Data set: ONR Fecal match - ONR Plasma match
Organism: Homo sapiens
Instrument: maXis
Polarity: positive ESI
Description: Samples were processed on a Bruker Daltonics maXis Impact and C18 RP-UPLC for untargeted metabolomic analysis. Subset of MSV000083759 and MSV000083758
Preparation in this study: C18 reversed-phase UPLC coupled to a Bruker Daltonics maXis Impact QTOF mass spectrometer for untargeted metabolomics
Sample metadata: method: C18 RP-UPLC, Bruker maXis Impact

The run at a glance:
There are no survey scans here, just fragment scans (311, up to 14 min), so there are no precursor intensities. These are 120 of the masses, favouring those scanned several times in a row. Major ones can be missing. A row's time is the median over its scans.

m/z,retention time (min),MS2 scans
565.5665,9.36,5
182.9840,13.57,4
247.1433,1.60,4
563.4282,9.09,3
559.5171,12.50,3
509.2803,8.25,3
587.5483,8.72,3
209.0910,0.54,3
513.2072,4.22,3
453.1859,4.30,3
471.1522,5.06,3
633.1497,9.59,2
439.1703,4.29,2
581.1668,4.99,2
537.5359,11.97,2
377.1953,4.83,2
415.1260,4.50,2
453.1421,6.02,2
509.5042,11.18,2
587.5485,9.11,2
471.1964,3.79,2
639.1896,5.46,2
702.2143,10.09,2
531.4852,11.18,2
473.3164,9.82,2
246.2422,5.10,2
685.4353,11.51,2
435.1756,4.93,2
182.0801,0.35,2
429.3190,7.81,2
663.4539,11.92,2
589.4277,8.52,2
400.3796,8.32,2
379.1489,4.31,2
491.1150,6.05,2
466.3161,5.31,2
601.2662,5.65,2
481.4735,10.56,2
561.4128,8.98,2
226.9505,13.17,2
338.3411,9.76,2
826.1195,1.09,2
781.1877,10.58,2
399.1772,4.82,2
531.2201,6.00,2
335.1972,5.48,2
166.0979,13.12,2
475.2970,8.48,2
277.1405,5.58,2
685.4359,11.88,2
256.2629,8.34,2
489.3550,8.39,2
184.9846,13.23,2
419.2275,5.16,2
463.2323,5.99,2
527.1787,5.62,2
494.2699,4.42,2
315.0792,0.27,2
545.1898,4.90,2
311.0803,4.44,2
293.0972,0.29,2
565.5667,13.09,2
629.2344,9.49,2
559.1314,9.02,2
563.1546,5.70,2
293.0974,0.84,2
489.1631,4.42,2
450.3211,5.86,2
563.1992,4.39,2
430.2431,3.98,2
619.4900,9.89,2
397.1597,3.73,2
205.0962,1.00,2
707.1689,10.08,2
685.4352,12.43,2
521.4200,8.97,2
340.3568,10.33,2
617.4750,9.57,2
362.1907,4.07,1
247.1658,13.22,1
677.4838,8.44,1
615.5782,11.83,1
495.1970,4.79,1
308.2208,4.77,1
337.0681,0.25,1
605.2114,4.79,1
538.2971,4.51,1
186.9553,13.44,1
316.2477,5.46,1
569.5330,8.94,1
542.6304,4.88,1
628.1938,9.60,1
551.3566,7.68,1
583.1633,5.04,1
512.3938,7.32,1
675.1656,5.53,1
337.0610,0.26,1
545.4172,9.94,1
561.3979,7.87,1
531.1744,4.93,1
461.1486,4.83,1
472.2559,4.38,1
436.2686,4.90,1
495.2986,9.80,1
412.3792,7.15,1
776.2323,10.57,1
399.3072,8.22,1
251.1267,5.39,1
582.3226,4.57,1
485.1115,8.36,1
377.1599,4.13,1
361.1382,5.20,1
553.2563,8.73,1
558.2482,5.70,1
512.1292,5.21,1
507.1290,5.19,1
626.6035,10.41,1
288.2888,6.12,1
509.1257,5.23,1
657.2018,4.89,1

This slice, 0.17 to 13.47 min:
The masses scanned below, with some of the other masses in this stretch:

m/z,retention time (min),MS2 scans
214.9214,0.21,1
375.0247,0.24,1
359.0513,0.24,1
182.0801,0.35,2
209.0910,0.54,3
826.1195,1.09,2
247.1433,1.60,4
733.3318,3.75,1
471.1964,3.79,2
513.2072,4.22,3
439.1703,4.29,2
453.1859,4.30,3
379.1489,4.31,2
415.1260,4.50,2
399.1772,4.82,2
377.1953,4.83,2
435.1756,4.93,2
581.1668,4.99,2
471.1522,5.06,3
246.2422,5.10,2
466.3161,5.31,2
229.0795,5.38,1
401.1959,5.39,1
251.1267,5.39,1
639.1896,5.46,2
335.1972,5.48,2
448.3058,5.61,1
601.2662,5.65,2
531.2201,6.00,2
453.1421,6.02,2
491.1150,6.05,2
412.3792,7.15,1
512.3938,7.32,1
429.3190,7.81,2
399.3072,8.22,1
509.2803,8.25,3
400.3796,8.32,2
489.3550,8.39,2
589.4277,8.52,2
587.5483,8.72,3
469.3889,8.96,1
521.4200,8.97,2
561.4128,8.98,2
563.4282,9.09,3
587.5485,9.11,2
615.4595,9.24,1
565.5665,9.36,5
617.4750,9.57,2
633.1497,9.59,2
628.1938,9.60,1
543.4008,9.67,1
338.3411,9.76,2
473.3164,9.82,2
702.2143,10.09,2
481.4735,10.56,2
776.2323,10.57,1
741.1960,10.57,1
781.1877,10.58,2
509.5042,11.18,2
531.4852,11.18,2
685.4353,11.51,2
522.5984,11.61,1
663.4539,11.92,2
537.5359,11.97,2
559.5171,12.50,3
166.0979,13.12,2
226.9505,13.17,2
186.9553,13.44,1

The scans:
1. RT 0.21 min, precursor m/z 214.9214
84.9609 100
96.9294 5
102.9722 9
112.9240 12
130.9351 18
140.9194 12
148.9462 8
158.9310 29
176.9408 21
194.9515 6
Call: Reads as inorganic or metal-containing ion. Confidence 0.80.

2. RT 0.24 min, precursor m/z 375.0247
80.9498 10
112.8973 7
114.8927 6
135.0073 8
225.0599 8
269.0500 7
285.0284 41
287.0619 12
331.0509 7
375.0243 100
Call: Candidate ion formulas, none certain: C9H16N2O10PS+ 0.12. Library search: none.

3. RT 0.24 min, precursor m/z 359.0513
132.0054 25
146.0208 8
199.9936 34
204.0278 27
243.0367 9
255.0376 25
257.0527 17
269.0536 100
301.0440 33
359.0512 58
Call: Candidate ion formulas, none certain: C17H15N2O3S2+ 0.54; C16H11N2O8+ 0.45. Top candidate: [M+H]+ of C17H14N2O3S2. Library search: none.

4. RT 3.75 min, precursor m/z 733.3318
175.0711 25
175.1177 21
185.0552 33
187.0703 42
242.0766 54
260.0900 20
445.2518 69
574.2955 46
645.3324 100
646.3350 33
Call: No confident formula. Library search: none.

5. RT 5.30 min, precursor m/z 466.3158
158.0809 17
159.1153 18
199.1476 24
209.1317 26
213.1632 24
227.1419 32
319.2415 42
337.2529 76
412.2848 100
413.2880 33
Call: [M+H]+ of C26H43NO6, probably glycocholic acid, CC(CCC(=O)NCC(=O)O)C1CCC2C3C(O)CC4CC(O)CCC4(C)C3CC(O)C12C. Confidence 0.89. Likely class: Steroids and steroid derivatives.
Fragment ions: 158.0809 = C7H12NO3+ (piece *C(C)CCC(=O)NCC(=O)O); 159.1153 = C12H15+; 199.1476 = C15H19+; 209.1317 = C16H17+; 213.1632 = C16H21+; 227.1419 = C16H19O+; 319.2415 = C24H31+
Candidates for C26H43NO6 [M+H]+, with the chance of each: glycocholic acid, CC(CCC(=O)NCC(=O)O)C1CCC2C3C(O)CC4CC(O)CCC4(C)C3CC(O)C12C: 0.89; other: 0.11

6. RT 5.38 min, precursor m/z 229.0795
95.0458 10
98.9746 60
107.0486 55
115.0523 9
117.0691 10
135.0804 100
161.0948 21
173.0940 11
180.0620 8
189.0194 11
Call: Low-mass fragments fit 117.0691 C9H9+. No confident formula. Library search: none.

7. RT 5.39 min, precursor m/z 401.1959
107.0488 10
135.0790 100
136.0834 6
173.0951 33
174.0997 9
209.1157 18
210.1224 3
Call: Likely formula C23H28O6 ([M+H]+, ion C23H29O6+). Confidence 0.79. Likely class: Benzene and substituted derivatives.
Fragment ions: 107.0488 = C7H7O+; 135.0790 = C9H11O+; 173.0951 = C12H13O+; 209.1157 = C12H17O3+

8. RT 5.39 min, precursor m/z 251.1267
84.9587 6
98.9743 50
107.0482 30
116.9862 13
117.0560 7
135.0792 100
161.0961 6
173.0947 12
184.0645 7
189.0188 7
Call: Tentative composition C14H19O4+. Confidence 0.76.
Fragment ions: 107.0482 = C7H7O+; 135.0792 = C9H11O+; 173.0947 = C12H13O+ loss of C2H6O3

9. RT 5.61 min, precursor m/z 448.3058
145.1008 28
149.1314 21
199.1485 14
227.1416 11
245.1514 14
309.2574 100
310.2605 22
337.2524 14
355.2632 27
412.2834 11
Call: Neutral losses: 2 H2O to 412.2834. Low-mass fragments fit 149.1314 C11H17+, 145.1008 C11H13+. No confident formula. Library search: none.

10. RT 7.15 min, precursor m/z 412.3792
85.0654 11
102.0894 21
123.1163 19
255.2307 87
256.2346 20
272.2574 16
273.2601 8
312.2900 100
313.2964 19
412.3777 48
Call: Composition C25H50NO3+; not identified further. A better scan would help confirm this.

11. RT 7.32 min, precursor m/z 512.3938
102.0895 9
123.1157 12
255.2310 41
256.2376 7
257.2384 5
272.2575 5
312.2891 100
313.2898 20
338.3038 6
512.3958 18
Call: Likely formula C29H53NO6 ([M+H]+, ion C29H54NO6+). Confidence 0.75.
Fragment ions: 123.1157 = C9H15+; 255.2310 = C16H31O2+; 272.2575 = C16H34NO2+; 312.2891 = C19H38NO2+; 338.3038 = C21H40NO2+; 512.3958 = precursor
Candidates for C29H53NO6 [M+H]+, with the chance of each: CCCCCCCCCCCCCC(=O)OCCN1C(C)(C)CC(OC(=O)CCC(=O)O)CC1(C)C (in silico): 0.17; other: 0.83

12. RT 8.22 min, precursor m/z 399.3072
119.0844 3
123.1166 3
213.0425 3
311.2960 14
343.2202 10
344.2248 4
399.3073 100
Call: Low-mass fragments fit 123.1166 C9H15+, 119.0844 C9H11+. No confident formula. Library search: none.

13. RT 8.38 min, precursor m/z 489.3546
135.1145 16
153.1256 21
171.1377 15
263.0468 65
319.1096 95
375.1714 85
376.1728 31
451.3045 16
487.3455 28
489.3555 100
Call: Low-mass fragments fit 171.1377 C10H19O2+. No confident formula. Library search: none.

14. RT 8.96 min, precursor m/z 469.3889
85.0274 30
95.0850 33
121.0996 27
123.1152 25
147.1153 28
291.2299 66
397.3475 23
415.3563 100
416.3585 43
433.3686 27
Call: Tentative composition C28H53O5+. A better scan would help confirm this. Confidence 0.66.
Fragment ions: 85.0274 = C4H5O2+; 95.0850 = C7H11+; 121.0996 = C9H13+; 123.1152 = C9H15+; 147.1153 = C11H15+; 415.3563 = C28H47O2+ loss of 3 H2O

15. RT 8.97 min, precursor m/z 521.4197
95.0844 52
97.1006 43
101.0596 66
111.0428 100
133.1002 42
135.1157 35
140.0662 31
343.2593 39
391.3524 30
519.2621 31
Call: Tentative composition C32H57O5+. A better scan would help confirm this.

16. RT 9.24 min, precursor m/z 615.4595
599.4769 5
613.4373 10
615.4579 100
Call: Tentative composition C36H64NaO6+. A better scan would help confirm this.

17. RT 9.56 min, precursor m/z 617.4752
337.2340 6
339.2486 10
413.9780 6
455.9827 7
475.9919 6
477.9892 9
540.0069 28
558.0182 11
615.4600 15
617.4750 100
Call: Tentative composition C36H66NaO6+. A better scan would help confirm this.

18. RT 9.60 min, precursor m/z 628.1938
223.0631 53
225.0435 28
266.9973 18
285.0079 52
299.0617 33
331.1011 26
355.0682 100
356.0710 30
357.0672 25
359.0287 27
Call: Reads as siloxane background ion. Confidence 0.95.

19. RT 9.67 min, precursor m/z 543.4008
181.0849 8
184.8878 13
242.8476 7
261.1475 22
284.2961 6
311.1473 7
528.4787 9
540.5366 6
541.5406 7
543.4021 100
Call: Tentative composition C32H56NaO5+. Another ion of the same compound would help confirm this.

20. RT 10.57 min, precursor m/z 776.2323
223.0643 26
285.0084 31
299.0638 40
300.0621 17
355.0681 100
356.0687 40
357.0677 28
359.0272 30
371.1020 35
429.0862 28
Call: Reads as siloxane background ion. Confidence 0.95.

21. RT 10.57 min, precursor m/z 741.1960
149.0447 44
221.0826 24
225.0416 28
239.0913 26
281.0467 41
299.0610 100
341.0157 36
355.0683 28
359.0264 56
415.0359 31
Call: Reads as siloxane background ion. Confidence 0.95.

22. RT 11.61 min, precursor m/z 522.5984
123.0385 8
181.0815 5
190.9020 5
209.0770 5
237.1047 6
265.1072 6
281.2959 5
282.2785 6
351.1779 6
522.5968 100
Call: Tentative composition C36H76N+. A better scan would help confirm this.

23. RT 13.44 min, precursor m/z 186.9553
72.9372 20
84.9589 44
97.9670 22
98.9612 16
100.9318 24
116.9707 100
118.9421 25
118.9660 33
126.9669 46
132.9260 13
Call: Reads as inorganic or metal-containing ion. Confidence 0.80.

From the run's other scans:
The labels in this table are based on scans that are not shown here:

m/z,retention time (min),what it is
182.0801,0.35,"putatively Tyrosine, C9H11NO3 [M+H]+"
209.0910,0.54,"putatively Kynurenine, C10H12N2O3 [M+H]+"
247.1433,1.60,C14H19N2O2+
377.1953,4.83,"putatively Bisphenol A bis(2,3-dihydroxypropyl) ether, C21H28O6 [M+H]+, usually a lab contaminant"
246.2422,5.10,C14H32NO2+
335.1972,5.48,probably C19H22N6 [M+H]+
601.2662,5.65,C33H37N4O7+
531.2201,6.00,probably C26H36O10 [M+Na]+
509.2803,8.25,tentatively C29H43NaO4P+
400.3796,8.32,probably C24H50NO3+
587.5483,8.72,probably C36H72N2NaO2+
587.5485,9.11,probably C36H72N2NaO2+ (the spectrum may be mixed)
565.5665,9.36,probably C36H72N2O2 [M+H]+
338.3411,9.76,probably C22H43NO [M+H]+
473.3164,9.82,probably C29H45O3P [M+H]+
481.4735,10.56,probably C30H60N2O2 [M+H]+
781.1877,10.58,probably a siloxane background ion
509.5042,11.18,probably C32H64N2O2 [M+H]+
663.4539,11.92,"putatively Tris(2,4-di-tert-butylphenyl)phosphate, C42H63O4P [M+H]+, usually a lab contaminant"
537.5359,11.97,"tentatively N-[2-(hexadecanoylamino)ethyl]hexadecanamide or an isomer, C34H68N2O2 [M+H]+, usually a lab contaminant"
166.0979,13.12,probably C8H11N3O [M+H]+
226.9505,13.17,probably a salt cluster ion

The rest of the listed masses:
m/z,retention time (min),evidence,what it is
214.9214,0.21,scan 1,probably an inorganic or metal-containing ion
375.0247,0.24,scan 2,not assigned
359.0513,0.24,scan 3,not assigned
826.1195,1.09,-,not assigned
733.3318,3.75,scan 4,not assigned
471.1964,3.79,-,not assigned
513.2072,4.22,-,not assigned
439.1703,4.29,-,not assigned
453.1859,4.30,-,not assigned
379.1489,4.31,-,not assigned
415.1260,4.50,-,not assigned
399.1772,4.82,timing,"probably [M+Na]+ of the molecule that gives 377.1953 (putatively Bisphenol A bis(2,3-dihydroxypropyl) ether), usually a lab contaminant"
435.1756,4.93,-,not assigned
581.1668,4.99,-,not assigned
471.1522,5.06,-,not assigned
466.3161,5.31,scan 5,"likely glycocholic acid, C26H43NO6 [M+H]+"
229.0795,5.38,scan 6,not assigned
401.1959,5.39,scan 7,probably C23H28O6 [M+H]+
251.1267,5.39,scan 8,tentatively C14H19O4+
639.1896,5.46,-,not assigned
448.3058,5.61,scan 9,not assigned
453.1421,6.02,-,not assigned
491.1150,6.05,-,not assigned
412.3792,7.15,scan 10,probably C25H50NO3+
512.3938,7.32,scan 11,probably C29H53NO6 [M+H]+
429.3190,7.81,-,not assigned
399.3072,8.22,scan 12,not assigned
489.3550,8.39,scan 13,not assigned
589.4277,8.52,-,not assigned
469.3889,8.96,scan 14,tentatively C28H53O5+
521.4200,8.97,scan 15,tentatively C32H57O5+
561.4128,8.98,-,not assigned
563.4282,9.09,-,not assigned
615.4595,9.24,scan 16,tentatively C36H64NaO6+
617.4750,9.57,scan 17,tentatively C36H66NaO6+
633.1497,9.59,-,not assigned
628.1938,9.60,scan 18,probably a siloxane background ion
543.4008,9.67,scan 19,tentatively C32H56NaO5+
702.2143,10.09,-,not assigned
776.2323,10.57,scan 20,probably a siloxane background ion
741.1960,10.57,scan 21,probably a siloxane background ion
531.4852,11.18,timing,probably [M+Na]+ of the molecule that gives 509.5042 (C32H64N2O2)
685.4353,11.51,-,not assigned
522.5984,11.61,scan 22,tentatively C36H76N+
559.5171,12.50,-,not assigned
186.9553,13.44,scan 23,probably an inorganic or metal-containing ion

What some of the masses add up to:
- At 4.83 min, 2 masses probably come from one molecule, putatively Bisphenol A bis(2,3-dihydroxypropyl) ether (C21H28O6), usually a lab contaminant: 377.1953 [M+H]+ and 399.1772 [M+Na]+.
- At 11.18 min, 2 masses probably come from one molecule, C32H64N2O2: 509.5042 [M+H]+ and 531.4852 [M+Na]+.